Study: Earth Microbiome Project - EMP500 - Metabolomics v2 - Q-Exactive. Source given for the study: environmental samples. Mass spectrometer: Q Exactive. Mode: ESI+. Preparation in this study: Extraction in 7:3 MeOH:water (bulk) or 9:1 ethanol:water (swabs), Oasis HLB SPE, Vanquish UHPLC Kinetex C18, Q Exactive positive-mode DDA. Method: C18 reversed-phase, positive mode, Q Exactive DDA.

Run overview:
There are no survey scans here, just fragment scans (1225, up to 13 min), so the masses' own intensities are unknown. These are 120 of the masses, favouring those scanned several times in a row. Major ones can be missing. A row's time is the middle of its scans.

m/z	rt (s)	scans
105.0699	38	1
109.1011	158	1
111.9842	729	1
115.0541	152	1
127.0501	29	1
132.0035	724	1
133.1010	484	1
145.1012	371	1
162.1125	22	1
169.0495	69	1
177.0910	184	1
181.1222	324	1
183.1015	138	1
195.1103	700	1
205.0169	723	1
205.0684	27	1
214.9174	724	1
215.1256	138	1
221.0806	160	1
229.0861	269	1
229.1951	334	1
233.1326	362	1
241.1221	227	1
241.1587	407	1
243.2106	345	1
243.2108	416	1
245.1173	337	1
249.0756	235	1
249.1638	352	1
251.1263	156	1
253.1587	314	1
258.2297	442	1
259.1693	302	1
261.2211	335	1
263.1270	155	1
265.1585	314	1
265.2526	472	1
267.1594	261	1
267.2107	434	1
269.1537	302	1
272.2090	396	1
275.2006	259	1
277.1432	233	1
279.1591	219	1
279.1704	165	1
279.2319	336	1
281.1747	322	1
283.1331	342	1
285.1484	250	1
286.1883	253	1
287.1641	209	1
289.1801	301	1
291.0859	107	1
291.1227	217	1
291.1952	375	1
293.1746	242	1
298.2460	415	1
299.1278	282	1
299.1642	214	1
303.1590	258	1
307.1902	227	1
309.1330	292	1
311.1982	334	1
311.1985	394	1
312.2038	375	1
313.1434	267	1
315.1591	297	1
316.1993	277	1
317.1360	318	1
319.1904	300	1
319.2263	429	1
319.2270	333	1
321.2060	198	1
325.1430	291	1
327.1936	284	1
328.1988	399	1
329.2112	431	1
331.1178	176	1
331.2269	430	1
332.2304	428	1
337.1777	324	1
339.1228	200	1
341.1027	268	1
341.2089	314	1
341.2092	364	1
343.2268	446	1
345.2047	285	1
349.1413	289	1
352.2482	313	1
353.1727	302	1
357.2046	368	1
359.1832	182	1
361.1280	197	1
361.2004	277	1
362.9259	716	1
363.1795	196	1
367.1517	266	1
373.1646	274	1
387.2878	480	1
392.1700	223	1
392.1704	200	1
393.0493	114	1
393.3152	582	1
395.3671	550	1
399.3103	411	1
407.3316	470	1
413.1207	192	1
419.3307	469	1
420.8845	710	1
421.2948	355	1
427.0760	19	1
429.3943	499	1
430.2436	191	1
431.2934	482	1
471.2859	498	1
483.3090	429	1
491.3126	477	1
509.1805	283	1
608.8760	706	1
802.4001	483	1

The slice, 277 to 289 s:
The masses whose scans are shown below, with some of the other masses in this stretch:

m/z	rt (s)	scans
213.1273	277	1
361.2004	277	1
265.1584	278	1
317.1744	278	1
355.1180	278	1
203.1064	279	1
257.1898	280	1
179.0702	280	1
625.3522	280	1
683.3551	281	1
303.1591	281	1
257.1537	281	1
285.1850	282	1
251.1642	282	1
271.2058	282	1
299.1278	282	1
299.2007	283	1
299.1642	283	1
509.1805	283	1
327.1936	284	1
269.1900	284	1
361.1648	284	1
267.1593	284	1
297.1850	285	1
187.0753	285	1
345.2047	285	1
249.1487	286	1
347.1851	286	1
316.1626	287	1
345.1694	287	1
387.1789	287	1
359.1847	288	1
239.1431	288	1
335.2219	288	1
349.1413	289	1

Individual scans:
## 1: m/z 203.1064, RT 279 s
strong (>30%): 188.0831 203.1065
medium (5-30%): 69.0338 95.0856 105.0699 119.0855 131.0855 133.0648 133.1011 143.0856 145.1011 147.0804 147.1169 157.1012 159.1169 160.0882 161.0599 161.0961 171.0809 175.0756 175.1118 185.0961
The ion is C13H15O2+. (p = 0.96).
Peak formulas, by exact mass:
  m/z 203.1065 C13H15O2+ (precursor)
  m/z 188.0831 C12H12O2+•
  m/z 185.0961 C13H13O+ (H2O lost)
  m/z 175.1118 C12H15O+ (CO lost)
  m/z 175.0756 C11H11O2+ (C2H4 lost)
  m/z 171.0809 C12H11O+ (CH4O lost)
  m/z 161.0961 C11H13O+ (C2H2O lost)
  m/z 161.0599 C10H9O2+ (C3H6 lost)
  m/z 160.0882 C11H12O+•
  m/z 157.1012 C12H13+ (CH2O2 lost)
  m/z 147.0804 C10H11O+ (C3H4O lost)
  m/z 143.0856 C11H11+ (C2H4O2 lost)
  m/z 133.0648 C9H9O+ (C4H6O lost)
  m/z 119.0855 C9H11+ (C4H4O2 lost)
  m/z 105.0699 C8H9+ (C5H6O2 lost)
  m/z 95.0856 C7H11+ (C6H4O2 lost)
  m/z 69.0338 C4H5O+ (C9H10O lost)

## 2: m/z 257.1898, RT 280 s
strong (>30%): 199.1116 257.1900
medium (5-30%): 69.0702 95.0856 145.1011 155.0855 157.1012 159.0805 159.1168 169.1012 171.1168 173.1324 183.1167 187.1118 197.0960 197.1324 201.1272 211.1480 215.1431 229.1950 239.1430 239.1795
The ion is C18H25O+. (p = 1.00).
Peak formulas, by exact mass:
  m/z 257.1900 C18H25O+ (precursor)
  m/z 239.1795 C18H23+ (H2O lost)
  m/z 229.1950 C17H25+ (CO lost)
  m/z 215.1431 C15H19O+ (C3H6 lost)
  m/z 211.1480 C16H19+ (C2H6O lost)
  m/z 201.1272 C14H17O+ (C4H8 lost)
  m/z 199.1116 C14H15O+ (C4H10 lost)
  m/z 197.1324 C15H17+ (C3H8O lost)
  m/z 187.1118 C13H15O+ (C5H10 lost)
  m/z 183.1167 C14H15+ (C4H10O lost)
  m/z 173.1324 C13H17+ (C5H8O lost)
  m/z 171.1168 C13H15+ (C5H10O lost)
  m/z 169.1012 C13H13+ (C5H12O lost)
  m/z 159.0805 C11H11O+ (C7H14 lost)
  m/z 157.1012 C12H13+ (C6H12O lost)
  m/z 155.0855 C12H11+ (C6H14O lost)
  m/z 95.0856 C7H11+ (C11H14O lost)
  m/z 69.0702 C5H9+ (C13H16O lost)

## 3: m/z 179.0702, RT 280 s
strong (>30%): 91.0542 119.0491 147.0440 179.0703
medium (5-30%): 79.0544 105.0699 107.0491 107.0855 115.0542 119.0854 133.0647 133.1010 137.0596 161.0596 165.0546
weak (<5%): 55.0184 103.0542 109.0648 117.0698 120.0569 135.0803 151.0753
The ion is C10H11O3+. (p = 1.00).
Peak formulas, by exact mass:
  m/z 179.0703 C10H11O3+ (precursor)
  m/z 165.0546 C9H9O3+ (CH2 lost)
  m/z 161.0596 C10H9O2+ (H2O lost)
  m/z 147.0440 C9H7O2+ (CH4O lost)
  m/z 137.0596 C8H9O2+ (C2H2O lost)
  m/z 133.0647 C9H9O+ (CH2O2 lost)
  m/z 119.0491 C8H7O+ (C2H4O2 lost)
  m/z 117.0698 C9H9+ (CH2O3 lost)
  m/z 115.0542 C9H7+ (CH2O2 + H2O lost)
  m/z 109.0648 C7H9O+ (C3H2O2 lost)
  m/z 107.0855 C8H11+ (C2O3 lost)
  m/z 107.0491 C7H7O+ (C3H4O2 lost)
  m/z 105.0699 C8H9+ (C2H2O3 lost)
  m/z 103.0542 C8H7+ (C2H4O3 lost)
  m/z 91.0542 C7H7+ (C3H4O3 lost)
  m/z 79.0544 C6H7+ (C4H4O3 lost)

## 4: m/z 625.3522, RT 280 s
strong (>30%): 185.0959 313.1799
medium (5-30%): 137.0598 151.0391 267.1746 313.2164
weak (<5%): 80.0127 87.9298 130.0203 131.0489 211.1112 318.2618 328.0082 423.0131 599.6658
The ion is C40H49O6+. (p = 0.97).
Peak formulas, by exact mass:
  m/z 313.2164 C21H29O2+
  m/z 313.1799 C20H25O3+
  m/z 267.1746 C19H23O+
  m/z 211.1112 C15H15O+
  m/z 185.0959 C13H13O+
  m/z 151.0391 C8H7O3+
  m/z 137.0598 C8H9O2+

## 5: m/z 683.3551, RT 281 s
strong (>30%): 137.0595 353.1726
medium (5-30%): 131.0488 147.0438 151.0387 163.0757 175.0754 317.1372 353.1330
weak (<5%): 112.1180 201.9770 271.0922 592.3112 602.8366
Ion formula probably C40H52NaO8+. This ion alone may not settle the call. (p = 0.56).
Peak formulas, by exact mass:
  m/z 353.1726 C20H26NaO4+
  m/z 353.1330 C28H17+
  m/z 317.1372 C18H21O5+
  m/z 175.0754 C11H11O2+
  m/z 163.0757 C10H11O2+
  m/z 151.0387 C8H7O3+
  m/z 147.0438 C9H7O2+
  m/z 137.0595 C8H9O2+
  m/z 131.0488 C9H7O+

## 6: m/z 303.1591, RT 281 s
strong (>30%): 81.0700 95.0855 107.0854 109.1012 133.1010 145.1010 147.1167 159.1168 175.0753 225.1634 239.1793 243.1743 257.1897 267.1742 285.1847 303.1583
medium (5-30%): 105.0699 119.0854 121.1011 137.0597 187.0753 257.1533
The ion is C18H23O4+. (p = 0.98).
Peak formulas, by exact mass:
  m/z 303.1583 C18H23O4+ (precursor)
  m/z 257.1533 C17H21O2+ (CH2O2 lost)
  m/z 225.1634 C17H21+ (CH2O4 lost)
  m/z 187.0753 C12H11O2+ (C6H12O2 lost)
  m/z 175.0753 C11H11O2+ (C7H12O2 lost)
  m/z 137.0597 C8H9O2+ (C10H14O2 lost)
  m/z 119.0854 C9H11+ (C9H12O4 lost)
  m/z 109.1012 C8H13+ (C10H10O4 lost)
  m/z 107.0854 C8H11+ (C10H12O4 lost)
  m/z 105.0699 C8H9+ (C10H14O4 lost)
  m/z 95.0855 C7H11+
  m/z 81.0700 C6H9+

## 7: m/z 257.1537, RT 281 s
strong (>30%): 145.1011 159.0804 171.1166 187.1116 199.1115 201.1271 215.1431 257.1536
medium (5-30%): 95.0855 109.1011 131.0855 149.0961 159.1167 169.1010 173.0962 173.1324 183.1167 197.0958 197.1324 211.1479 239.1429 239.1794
The ion is C17H21O2+. (p = 0.99).
Peak formulas, by exact mass:
  m/z 257.1536 C17H21O2+ (precursor)
  m/z 239.1429 C17H19O+ (H2O lost)
  m/z 215.1431 C15H19O+ (C2H2O lost)
  m/z 211.1479 C16H19+ (CH2O2 lost)
  m/z 201.1271 C14H17O+ (C3H4O lost)
  m/z 199.1115 C14H15O+ (C3H6O lost)
  m/z 197.1324 C15H17+ (C2H4O2 lost)
  m/z 197.0958 C14H13O+ (C3H8O lost)
  m/z 187.1116 C13H15O+ (C4H6O lost)
  m/z 183.1167 C14H15+ (C3H6O2 lost)
  m/z 173.1324 C13H17+ (C4H4O2 lost)
  m/z 173.0962 C12H13O+ (C5H8O lost)
  m/z 171.1166 C13H15+ (C4H6O2 lost)
  m/z 169.1010 C13H13+ (C4H8O2 lost)
  m/z 159.0804 C11H11O+ (C6H10O lost)
  m/z 149.0961 C10H13O+ (C7H8O lost)
  m/z 109.1011 C8H13+ (C9H8O2 lost)
  m/z 95.0855 C7H11+ (C10H10O2 lost)

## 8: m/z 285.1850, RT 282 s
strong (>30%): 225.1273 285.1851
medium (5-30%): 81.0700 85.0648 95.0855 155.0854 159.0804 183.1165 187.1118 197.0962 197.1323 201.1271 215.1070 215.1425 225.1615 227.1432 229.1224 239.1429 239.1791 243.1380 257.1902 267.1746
The ion is C19H25O2+. (p = 1.00).
Peak formulas, by exact mass:
  m/z 285.1851 C19H25O2+ (precursor)
  m/z 267.1746 C19H23O+ (H2O lost)
  m/z 257.1902 C18H25O+ (CO lost)
  m/z 243.1380 C16H19O2+ (C3H6 lost)
  m/z 239.1791 C18H23+ (CH2O2 lost)
  m/z 239.1429 C17H19O+ (C2H6O lost)
  m/z 229.1224 C15H17O2+ (C4H8 lost)
  m/z 227.1432 C16H19O+ (C3H6O lost)
  m/z 225.1273 C16H17O+ (C3H8O lost)
  m/z 215.1425 C15H19O+ (C4H6O lost)
  m/z 215.1070 C14H15O2+ (C5H10 lost)
  m/z 201.1271 C14H17O+ (C5H8O lost)
  m/z 197.1323 C15H17+ (C4H8O2 lost)
  m/z 197.0962 C14H13O+ (C5H12O lost)
  m/z 187.1118 C13H15O+ (C6H10O lost)
  m/z 183.1165 C14H15+ (C5H10O2 lost)
  m/z 159.0804 C11H11O+ (C8H14O lost)
  m/z 155.0854 C12H11+ (C7H14O2 lost)
  m/z 95.0855 C7H11+ (C12H14O2 lost)
  m/z 85.0648 C5H9O+
  m/z 81.0700 C6H9+

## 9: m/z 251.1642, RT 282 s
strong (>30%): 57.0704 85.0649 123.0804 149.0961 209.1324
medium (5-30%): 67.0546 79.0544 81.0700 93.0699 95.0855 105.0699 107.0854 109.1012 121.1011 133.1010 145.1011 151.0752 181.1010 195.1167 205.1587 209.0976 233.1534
Ion C15H23O3+, likely [M+H]+ of C15H22O3; structure open. (p = 0.84).
Peak formulas, by exact mass:
  m/z 233.1534 C15H21O2+ (H2O lost)
  m/z 205.1587 C14H21O+ (CH2O2 lost)
  m/z 181.1010 C14H13+
  m/z 151.0752 C9H11O2+ (C6H12O lost)
  m/z 149.0961 C10H13O+ (C5H10O2 lost)
  m/z 123.0804 C8H11O+ (C7H12O2 lost)
  m/z 109.1012 C8H13+ (C7H10O3 lost)
  m/z 107.0854 C8H11+ (C7H12O3 lost)
  m/z 105.0699 C8H9+ (C7H14O3 lost)
  m/z 95.0855 C7H11+ (C8H12O3 lost)
  m/z 93.0699 C7H9+ (C8H14O3 lost)
  m/z 85.0649 C5H9O+ (C10H14O2 lost)
  m/z 81.0700 C6H9+ (C9H14O3 lost)
  m/z 79.0544 C6H7+ (C9H16O3 lost)
  m/z 67.0546 C5H7+ (C10H16O3 lost)
  m/z 57.0704 C4H9+ (C11H14O3 lost)

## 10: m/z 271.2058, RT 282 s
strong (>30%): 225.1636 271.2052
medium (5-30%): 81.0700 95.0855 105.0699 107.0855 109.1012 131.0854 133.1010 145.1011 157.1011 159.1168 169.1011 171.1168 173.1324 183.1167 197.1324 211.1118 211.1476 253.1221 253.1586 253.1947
The ion is C19H27O+. (p = 1.00).
Peak formulas, by exact mass:
  m/z 271.2052 C19H27O+ (precursor)
  m/z 253.1947 C19H25+ (H2O lost)
  m/z 225.1636 C17H21+ (C2H6O lost)
  m/z 211.1476 C16H19+ (C3H8O lost)
  m/z 197.1324 C15H17+ (C4H10O lost)
  m/z 183.1167 C14H15+ (C5H12O lost)
  m/z 173.1324 C13H17+ (C6H10O lost)
  m/z 171.1168 C13H15+ (C6H12O lost)
  m/z 169.1011 C13H13+ (C6H14O lost)
  m/z 157.1011 C12H13+ (C7H14O lost)
  m/z 109.1012 C8H13+ (C11H14O lost)
  m/z 107.0855 C8H11+ (C11H16O lost)
  m/z 105.0699 C8H9+ (C11H18O lost)
  m/z 95.0855 C7H11+ (C12H16O lost)
  m/z 81.0700 C6H9+ (C13H18O lost)

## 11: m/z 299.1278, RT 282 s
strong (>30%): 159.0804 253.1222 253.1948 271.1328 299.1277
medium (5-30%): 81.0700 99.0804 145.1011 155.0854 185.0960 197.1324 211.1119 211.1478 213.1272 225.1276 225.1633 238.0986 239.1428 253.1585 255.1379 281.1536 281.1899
The ion is C18H19O4+. (p = 0.99).
Peak formulas, by exact mass:
  m/z 299.1277 C18H19O4+ (precursor)
  m/z 271.1328 C17H19O3+ (CO lost)
  m/z 255.1379 C17H19O2+ (CO2 lost)
  m/z 253.1222 C17H17O2+ (CH2O2 lost)
  m/z 238.0986 C16H14O2+•
  m/z 225.1276 C16H17O+ (C2H2O3 lost)
  m/z 213.1272 C15H17O+ (C3H2O3 lost)
  m/z 211.1478 C16H19+ (C2O4 lost)
  m/z 211.1119 C15H15O+ (C3H4O3 lost)
  m/z 197.1324 C15H17+ (C3H2O4 lost)
  m/z 185.0960 C13H13O+ (C5H6O3 lost)
  m/z 159.0804 C11H11O+ (C7H8O3 lost)
  m/z 155.0854 C12H11+ (C6H8O4 lost)
  m/z 99.0804 C6H11O+
  m/z 81.0700 C6H9+

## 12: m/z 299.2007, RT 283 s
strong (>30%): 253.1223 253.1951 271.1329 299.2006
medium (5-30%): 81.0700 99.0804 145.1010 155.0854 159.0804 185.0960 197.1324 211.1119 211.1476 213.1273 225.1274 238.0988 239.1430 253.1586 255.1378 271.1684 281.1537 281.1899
The ion is C20H27O2+. (p = 0.90).
Peak formulas, by exact mass:
  m/z 299.2006 C20H27O2+ (precursor)
  m/z 281.1899 C20H25O+ (H2O lost)
  m/z 271.1684 C18H23O2+ (C2H4 lost)
  m/z 255.1378 C17H19O2+ (C3H8 lost)
  m/z 253.1951 C19H25+ (CH2O2 lost)
  m/z 253.1586 C18H21O+ (C2H6O lost)
  m/z 239.1430 C17H19O+ (C3H8O lost)
  m/z 225.1274 C16H17O+ (C4H10O lost)
  m/z 213.1273 C15H17O+ (C5H10O lost)
  m/z 211.1476 C16H19+ (C4H8O2 lost)
  m/z 211.1119 C15H15O+ (C5H12O lost)
  m/z 197.1324 C15H17+ (C5H10O2 lost)
  m/z 185.0960 C13H13O+ (C7H14O lost)
  m/z 159.0804 C11H11O+ (C9H16O lost)
  m/z 155.0854 C12H11+ (C8H16O2 lost)
  m/z 99.0804 C6H11O+
  m/z 81.0700 C6H9+

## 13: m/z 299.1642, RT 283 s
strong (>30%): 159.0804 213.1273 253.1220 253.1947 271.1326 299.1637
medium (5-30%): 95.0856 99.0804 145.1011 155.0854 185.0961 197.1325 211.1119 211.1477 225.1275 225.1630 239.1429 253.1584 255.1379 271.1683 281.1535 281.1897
The ion is C19H23O3+. (p = 0.99).
Peak formulas, by exact mass:
  m/z 299.1637 C19H23O3+ (precursor)
  m/z 281.1535 C19H21O2+ (H2O lost)
  m/z 271.1683 C18H23O2+ (CO lost)
  m/z 271.1326 C17H19O3+ (C2H4 lost)
  m/z 255.1379 C17H19O2+ (C2H4O lost)
  m/z 253.1584 C18H21O+ (CH2O2 lost)
  m/z 253.1220 C17H17O2+ (C2H6O lost)
  m/z 239.1429 C17H19O+ (C2H4O2 lost)
  m/z 225.1630 C17H21+ (C2H2O3 lost)
  m/z 225.1275 C16H17O+ (C3H6O2 lost)
  m/z 213.1273 C15H17O+ (C4H6O2 lost)
  m/z 211.1477 C16H19+ (C3H4O3 lost)
  m/z 211.1119 C15H15O+ (C4H8O2 lost)
  m/z 197.1325 C15H17+ (C4H6O3 lost)
  m/z 185.0961 C13H13O+ (C6H10O2 lost)
  m/z 159.0804 C11H11O+ (C8H12O2 lost)
  m/z 155.0854 C12H11+ (C7H12O3 lost)
  m/z 99.0804 C6H11O+
  m/z 95.0856 C7H11+

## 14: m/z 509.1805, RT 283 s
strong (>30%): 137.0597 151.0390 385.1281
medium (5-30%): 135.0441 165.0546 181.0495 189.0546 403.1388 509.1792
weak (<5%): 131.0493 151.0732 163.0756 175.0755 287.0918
Ion formula probably C28H29O9+. (p = 0.83).
Peak formulas, by exact mass:
  m/z 509.1792 C28H29O9+ (precursor)
  m/z 403.1388 C21H23O8+ (C7H6O lost)
  m/z 385.1281 C21H21O7+ (C7H8O2 lost)
  m/z 189.0546 C11H9O3+
  m/z 181.0495 C9H9O4+
  m/z 165.0546 C9H9O3+
  m/z 151.0390 C8H7O3+
  m/z 137.0597 C8H9O2+
  m/z 135.0441 C8H7O2+

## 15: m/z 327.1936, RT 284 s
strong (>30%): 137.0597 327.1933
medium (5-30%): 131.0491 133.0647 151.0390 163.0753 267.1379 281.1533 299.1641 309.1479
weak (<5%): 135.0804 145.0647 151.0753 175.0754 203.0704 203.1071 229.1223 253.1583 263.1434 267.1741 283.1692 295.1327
Ion formula probably C19H28NaO3+. This ion alone may not settle the call. (p = 0.69).
Peak formulas, by exact mass:
  m/z 327.1933 C19H28NaO3+ (precursor)
  m/z 267.1741 C19H23O+
  m/z 253.1583 C18H21O+
  m/z 229.1223 C15H17O2+
  m/z 203.1071 C13H15O2+ (C6H13NaO lost)
  m/z 175.0754 C11H11O2+ (C8H17NaO lost)
  m/z 163.0753 C10H11O2+ (C9H17NaO lost)
  m/z 151.0753 C9H11O2+ (C10H17NaO lost)
  m/z 151.0390 C8H7O3+ (C11H21Na lost)
  m/z 145.0647 C10H9O+ (C9H19NaO2 lost)
  m/z 137.0597 C8H9O2+ (C11H19NaO lost)
  m/z 135.0804 C9H11O+ (C10H17NaO2 lost)
  m/z 133.0647 C9H9O+ (C10H19NaO2 lost)
  m/z 131.0491 C9H7O+ (C10H21NaO2 lost)

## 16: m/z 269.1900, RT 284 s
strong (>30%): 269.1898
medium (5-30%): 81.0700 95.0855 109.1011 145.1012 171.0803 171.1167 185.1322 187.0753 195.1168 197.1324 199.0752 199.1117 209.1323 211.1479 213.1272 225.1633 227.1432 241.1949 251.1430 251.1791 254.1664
The ion is C19H25O+. (p = 0.99).
Peak formulas, by exact mass:
  m/z 269.1898 C19H25O+ (precursor)
  m/z 254.1664 C18H22O+•
  m/z 251.1791 C19H23+ (H2O lost)
  m/z 241.1949 C18H25+ (CO lost)
  m/z 227.1432 C16H19O+ (C3H6 lost)
  m/z 225.1633 C17H21+ (C2H4O lost)
  m/z 213.1272 C15H17O+ (C4H8 lost)
  m/z 211.1479 C16H19+ (C3H6O lost)
  m/z 209.1323 C16H17+ (C3H8O lost)
  m/z 199.1117 C14H15O+ (C5H10 lost)
  m/z 197.1324 C15H17+ (C4H8O lost)
  m/z 195.1168 C15H15+ (C4H10O lost)
  m/z 185.1322 C14H17+ (C5H8O lost)
  m/z 171.1167 C13H15+ (C6H10O lost)
  m/z 171.0803 C12H11O+ (C7H14 lost)
  m/z 109.1011 C8H13+ (C11H12O lost)
  m/z 95.0855 C7H11+ (C12H14O lost)
  m/z 81.0700 C6H9+ (C13H16O lost)

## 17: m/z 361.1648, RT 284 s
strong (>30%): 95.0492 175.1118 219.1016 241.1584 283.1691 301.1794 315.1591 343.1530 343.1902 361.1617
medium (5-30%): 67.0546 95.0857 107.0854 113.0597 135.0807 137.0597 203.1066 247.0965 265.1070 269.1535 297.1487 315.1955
The ion is C20H25O6+. (p = 0.99).
Peak formulas, by exact mass:
  m/z 361.1617 C20H25O6+ (precursor)
  m/z 343.1530 C20H23O5+ (H2O lost)
  m/z 315.1591 C19H23O4+ (CH2O2 lost)
  m/z 297.1487 C19H21O3+ (CH2O2 + H2O lost)
  m/z 283.1691 C19H23O2+ (CH2O4 lost)
  m/z 269.1535 C18H21O2+ (C2H4O4 lost)
  m/z 265.1070 C14H17O5+ (C6H8O lost)
  m/z 247.0965 C14H15O4+ (C6H10O2 lost)
  m/z 241.1584 C17H21O+ (C3H4O5 lost)
  m/z 219.1016 C13H15O3+ (C7H10O3 lost)
  m/z 203.1066 C13H15O2+ (C7H10O4 lost)
  m/z 175.1118 C12H15O+ (C8H10O5 lost)
  m/z 137.0597 C8H9O2+
  m/z 135.0807 C9H11O+
  m/z 113.0597 C6H9O2+
  m/z 107.0854 C8H11+
  m/z 95.0857 C7H11+
  m/z 95.0492 C6H7O+
  m/z 67.0546 C5H7+

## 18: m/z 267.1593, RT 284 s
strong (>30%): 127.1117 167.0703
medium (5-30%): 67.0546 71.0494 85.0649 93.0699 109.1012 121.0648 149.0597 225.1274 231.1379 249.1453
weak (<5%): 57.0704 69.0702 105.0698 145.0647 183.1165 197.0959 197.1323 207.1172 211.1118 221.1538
The ion is C15H23O4+. (p = 1.00).
Peak formulas, by exact mass:
  m/z 231.1379 C15H19O2+ (2 H2O lost)
  m/z 167.0703 C9H11O3+ (C6H12O lost)
  m/z 149.0597 C9H9O2+ (C6H14O2 lost)
  m/z 127.1117 C8H15O+ (C7H8O3 lost)
  m/z 121.0648 C8H9O+ (C7H14O3 lost)
  m/z 109.1012 C8H13+ (C7H10O4 lost)
  m/z 93.0699 C7H9+ (C8H14O4 lost)
  m/z 85.0649 C5H9O+ (C10H14O3 lost)
  m/z 71.0494 C4H7O+ (C11H16O3 lost)
  m/z 67.0546 C5H7+

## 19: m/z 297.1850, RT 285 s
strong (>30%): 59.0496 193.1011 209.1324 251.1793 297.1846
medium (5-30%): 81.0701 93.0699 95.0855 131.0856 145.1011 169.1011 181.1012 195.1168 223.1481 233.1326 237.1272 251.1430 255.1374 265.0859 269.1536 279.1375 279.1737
The ion is C20H25O2+. (p = 1.00).
Peak formulas, by exact mass:
  m/z 297.1846 C20H25O2+ (precursor)
  m/z 279.1737 C20H23O+ (H2O lost)
  m/z 269.1536 C18H21O2+ (C2H4 lost)
  m/z 255.1374 C17H19O2+ (C3H6 lost)
  m/z 251.1793 C19H23+ (CH2O2 lost)
  m/z 251.1430 C18H19O+ (C2H6O lost)
  m/z 237.1272 C17H17O+ (C3H8O lost)
  m/z 233.1326 C18H17+
  m/z 223.1481 C17H19+ (C3H6O2 lost)
  m/z 209.1324 C16H17+ (C4H8O2 lost)
  m/z 195.1168 C15H15+ (C5H10O2 lost)
  m/z 193.1011 C15H13+ (C5H12O2 lost)
  m/z 181.1012 C14H13+ (C6H12O2 lost)
  m/z 169.1011 C13H13+ (C7H12O2 lost)
  m/z 95.0855 C7H11+
  m/z 93.0699 C7H9+
  m/z 81.0701 C6H9+
  m/z 59.0496 C3H7O+

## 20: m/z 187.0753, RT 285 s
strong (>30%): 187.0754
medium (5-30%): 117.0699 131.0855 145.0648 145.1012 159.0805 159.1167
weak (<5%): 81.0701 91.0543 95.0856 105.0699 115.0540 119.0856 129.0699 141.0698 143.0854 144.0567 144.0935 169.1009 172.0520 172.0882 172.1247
The ion is C12H11O2+. (p = 1.00).
Peak formulas, by exact mass:
  m/z 187.0754 C12H11O2+ (precursor)
  m/z 172.0520 C11H8O2+•
  m/z 159.0805 C11H11O+ (CO lost)
  m/z 145.0648 C10H9O+ (C2H2O lost)
  m/z 143.0854 C11H11+ (CO2 lost)
  m/z 141.0698 C11H9+ (CH2O2 lost)
  m/z 129.0699 C10H9+ (C2H2O2 lost)
  m/z 117.0699 C9H9+ (C3H2O2 lost)
  m/z 115.0540 C9H7+ (C3H4O2 lost)
  m/z 105.0699 C8H9+ (C4H2O2 lost)
  m/z 91.0543 C7H7+ (C5H4O2 lost)

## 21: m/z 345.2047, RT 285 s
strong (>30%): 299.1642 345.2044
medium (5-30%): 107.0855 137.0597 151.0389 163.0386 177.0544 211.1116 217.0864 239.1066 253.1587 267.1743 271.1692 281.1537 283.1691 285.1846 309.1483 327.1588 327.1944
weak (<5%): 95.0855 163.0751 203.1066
Ion formula probably C21H29O4+. (p = 0.64).
Peak formulas, by exact mass:
  m/z 345.2044 C21H29O4+ (precursor)
  m/z 327.1944 C21H27O3+ (H2O lost)
  m/z 299.1642 C19H23O3+ (C2H6O lost)
  m/z 285.1846 C19H25O2+ (C2H4O2 lost)
  m/z 283.1691 C19H23O2+ (C2H6O2 lost)
  m/z 281.1537 C19H21O2+
  m/z 271.1692 C18H23O2+ (C3H6O2 lost)
  m/z 267.1743 C19H23O+ (C2H6O3 lost)
  m/z 253.1587 C18H21O+ (C3H8O3 lost)
  m/z 217.0864 C13H13O3+ (C8H16O lost)
  m/z 211.1116 C15H15O+ (C6H14O3 lost)
  m/z 203.1066 C13H15O2+ (C8H14O2 lost)
  m/z 177.0544 C10H9O3+ (C11H20O lost)
  m/z 163.0751 C10H11O2+ (C11H18O2 lost)
  m/z 163.0386 C9H7O3+ (C12H22O lost)
  m/z 151.0389 C8H7O3+ (C13H22O lost)
  m/z 137.0597 C8H9O2+
  m/z 107.0855 C8H11+
  m/z 95.0855 C7H11+

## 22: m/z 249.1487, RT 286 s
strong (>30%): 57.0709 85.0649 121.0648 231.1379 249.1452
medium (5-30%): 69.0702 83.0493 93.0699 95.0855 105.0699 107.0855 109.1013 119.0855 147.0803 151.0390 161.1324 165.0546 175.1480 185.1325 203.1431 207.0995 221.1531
The ion is C15H21O3+. (p = 1.00).
Peak formulas, by exact mass:
  m/z 231.1379 C15H19O2+ (H2O lost)
  m/z 221.1531 C14H21O2+ (CO lost)
  m/z 203.1431 C14H19O+ (CH2O2 lost)
  m/z 185.1325 C14H17+ (CH2O2 + H2O lost)
  m/z 175.1480 C13H19+ (C2H2O3 lost)
  m/z 165.0546 C9H9O3+ (C6H12 lost)
  m/z 161.1324 C12H17+ (C3H4O3 lost)
  m/z 151.0390 C8H7O3+ (C7H14 lost)
  m/z 147.0803 C10H11O+ (C5H10O2 lost)
  m/z 121.0648 C8H9O+ (C7H12O2 lost)
  m/z 119.0855 C9H11+ (C6H10O3 lost)
  m/z 109.1013 C8H13+ (C7H8O3 lost)
  m/z 107.0855 C8H11+ (C7H10O3 lost)
  m/z 105.0699 C8H9+ (C7H12O3 lost)
  m/z 95.0855 C7H11+ (C8H10O3 lost)
  m/z 93.0699 C7H9+ (C8H12O3 lost)
  m/z 85.0649 C5H9O+ (C10H12O2 lost)
  m/z 83.0493 C5H7O+ (C10H14O2 lost)
  m/z 69.0702 C5H9+ (C10H12O3 lost)

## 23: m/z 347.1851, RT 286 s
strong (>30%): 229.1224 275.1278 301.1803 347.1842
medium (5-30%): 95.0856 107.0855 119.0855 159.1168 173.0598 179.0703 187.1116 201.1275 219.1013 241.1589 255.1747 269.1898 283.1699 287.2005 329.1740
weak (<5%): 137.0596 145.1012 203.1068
The ion is C20H27O5+. (p = 0.98).
Peak formulas, by exact mass:
  m/z 347.1842 C20H27O5+ (precursor)
  m/z 329.1740 C20H25O4+ (H2O lost)
  m/z 301.1803 C19H25O3+ (CH2O2 lost)
  m/z 283.1699 C19H23O2+ (CH2O2 + H2O lost)
  m/z 275.1278 C16H19O4+ (C4H8O lost)
  m/z 269.1898 C19H25O+ (CH2O4 lost)
  m/z 255.1747 C18H23O+ (C2H4O4 lost)
  m/z 241.1589 C17H21O+ (C3H6O4 lost)
  m/z 229.1224 C15H17O2+ (C5H10O3 lost)
  m/z 219.1013 C13H15O3+ (C7H12O2 lost)
  m/z 203.1068 C13H15O2+ (C7H12O3 lost)
  m/z 201.1275 C14H17O+ (C6H10O4 lost)
  m/z 187.1116 C13H15O+ (C7H12O4 lost)
  m/z 179.0703 C10H11O3+ (C10H16O2 lost)
  m/z 173.0598 C11H9O2+ (C9H18O3 lost)
  m/z 137.0596 C8H9O2+
  m/z 119.0855 C9H11+
  m/z 107.0855 C8H11+
  m/z 95.0856 C7H11+

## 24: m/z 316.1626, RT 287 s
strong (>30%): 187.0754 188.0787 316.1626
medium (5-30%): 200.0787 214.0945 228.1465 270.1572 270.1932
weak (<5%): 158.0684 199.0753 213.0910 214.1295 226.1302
Ion formula probably C19H23O4+. The selected precursor is its M+1 isotope peak.

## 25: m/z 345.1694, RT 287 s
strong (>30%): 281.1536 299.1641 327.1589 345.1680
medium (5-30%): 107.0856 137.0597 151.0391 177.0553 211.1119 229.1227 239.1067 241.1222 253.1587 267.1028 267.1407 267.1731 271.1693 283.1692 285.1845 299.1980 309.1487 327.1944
The ion is C20H25O5+. (p = 1.00).
Peak formulas, by exact mass:
  m/z 345.1680 C20H25O5+ (precursor)
  m/z 327.1589 C20H23O4+ (H2O lost)
  m/z 309.1487 C20H21O3+ (2 H2O lost)
  m/z 299.1641 C19H23O3+ (CH2O2 lost)
  m/z 283.1692 C19H23O2+ (CH2O3 lost)
  m/z 281.1536 C19H21O2+ (CH2O2 + H2O lost)
  m/z 271.1693 C18H23O2+ (C2H2O3 lost)
  m/z 253.1587 C18H21O+ (C2H4O4 lost)
  m/z 241.1222 C16H17O2+ (C4H8O3 lost)
  m/z 239.1067 C16H15O2+ (C4H10O3 lost)
  m/z 229.1227 C15H17O2+ (C5H8O3 lost)
  m/z 211.1119 C15H15O+ (C5H10O4 lost)
  m/z 177.0553 C10H9O3+ (C10H16O2 lost)
  m/z 151.0391 C8H7O3+ (C12H18O2 lost)
  m/z 137.0597 C8H9O2+
  m/z 107.0856 C8H11+

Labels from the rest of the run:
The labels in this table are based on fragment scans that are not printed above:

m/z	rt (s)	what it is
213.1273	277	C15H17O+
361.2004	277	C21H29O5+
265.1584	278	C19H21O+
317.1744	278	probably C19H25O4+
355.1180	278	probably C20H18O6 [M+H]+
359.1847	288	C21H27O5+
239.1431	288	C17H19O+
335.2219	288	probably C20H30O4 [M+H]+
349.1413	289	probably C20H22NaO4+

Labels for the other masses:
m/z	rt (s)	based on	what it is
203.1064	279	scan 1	C13H15O2+
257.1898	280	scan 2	C18H25O+
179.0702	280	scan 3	C10H11O3+
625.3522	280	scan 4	C40H49O6+
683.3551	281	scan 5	tentatively C40H52NaO8+
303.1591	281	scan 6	C18H23O4+
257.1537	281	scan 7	C17H21O2+
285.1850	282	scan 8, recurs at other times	C19H25O2+ (perhaps background, or a peak's tail)
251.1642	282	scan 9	probably C15H22O3 [M+H]+
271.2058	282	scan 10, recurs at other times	C19H27O+ (perhaps background, or a peak's tail)
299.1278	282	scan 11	C18H19O4+
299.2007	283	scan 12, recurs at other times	C20H27O2+ (perhaps background, or a peak's tail)
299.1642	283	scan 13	C19H23O3+
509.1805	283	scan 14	tentatively C28H29O9+
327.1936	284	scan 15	tentatively C19H28NaO3+
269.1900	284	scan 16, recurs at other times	C19H25O+ (perhaps background, or a peak's tail)
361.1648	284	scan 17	C20H25O6+
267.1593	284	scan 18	C15H23O4+
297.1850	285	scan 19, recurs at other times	C20H25O2+ (perhaps background, or a peak's tail)
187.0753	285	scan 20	C12H11O2+
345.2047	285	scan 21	tentatively C21H29O4+
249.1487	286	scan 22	C15H21O3+
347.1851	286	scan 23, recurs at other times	C20H27O5+ (perhaps background, or a peak's tail)
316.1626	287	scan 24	perhaps an isotope peak of C19H23O4+
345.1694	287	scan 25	C20H25O5+
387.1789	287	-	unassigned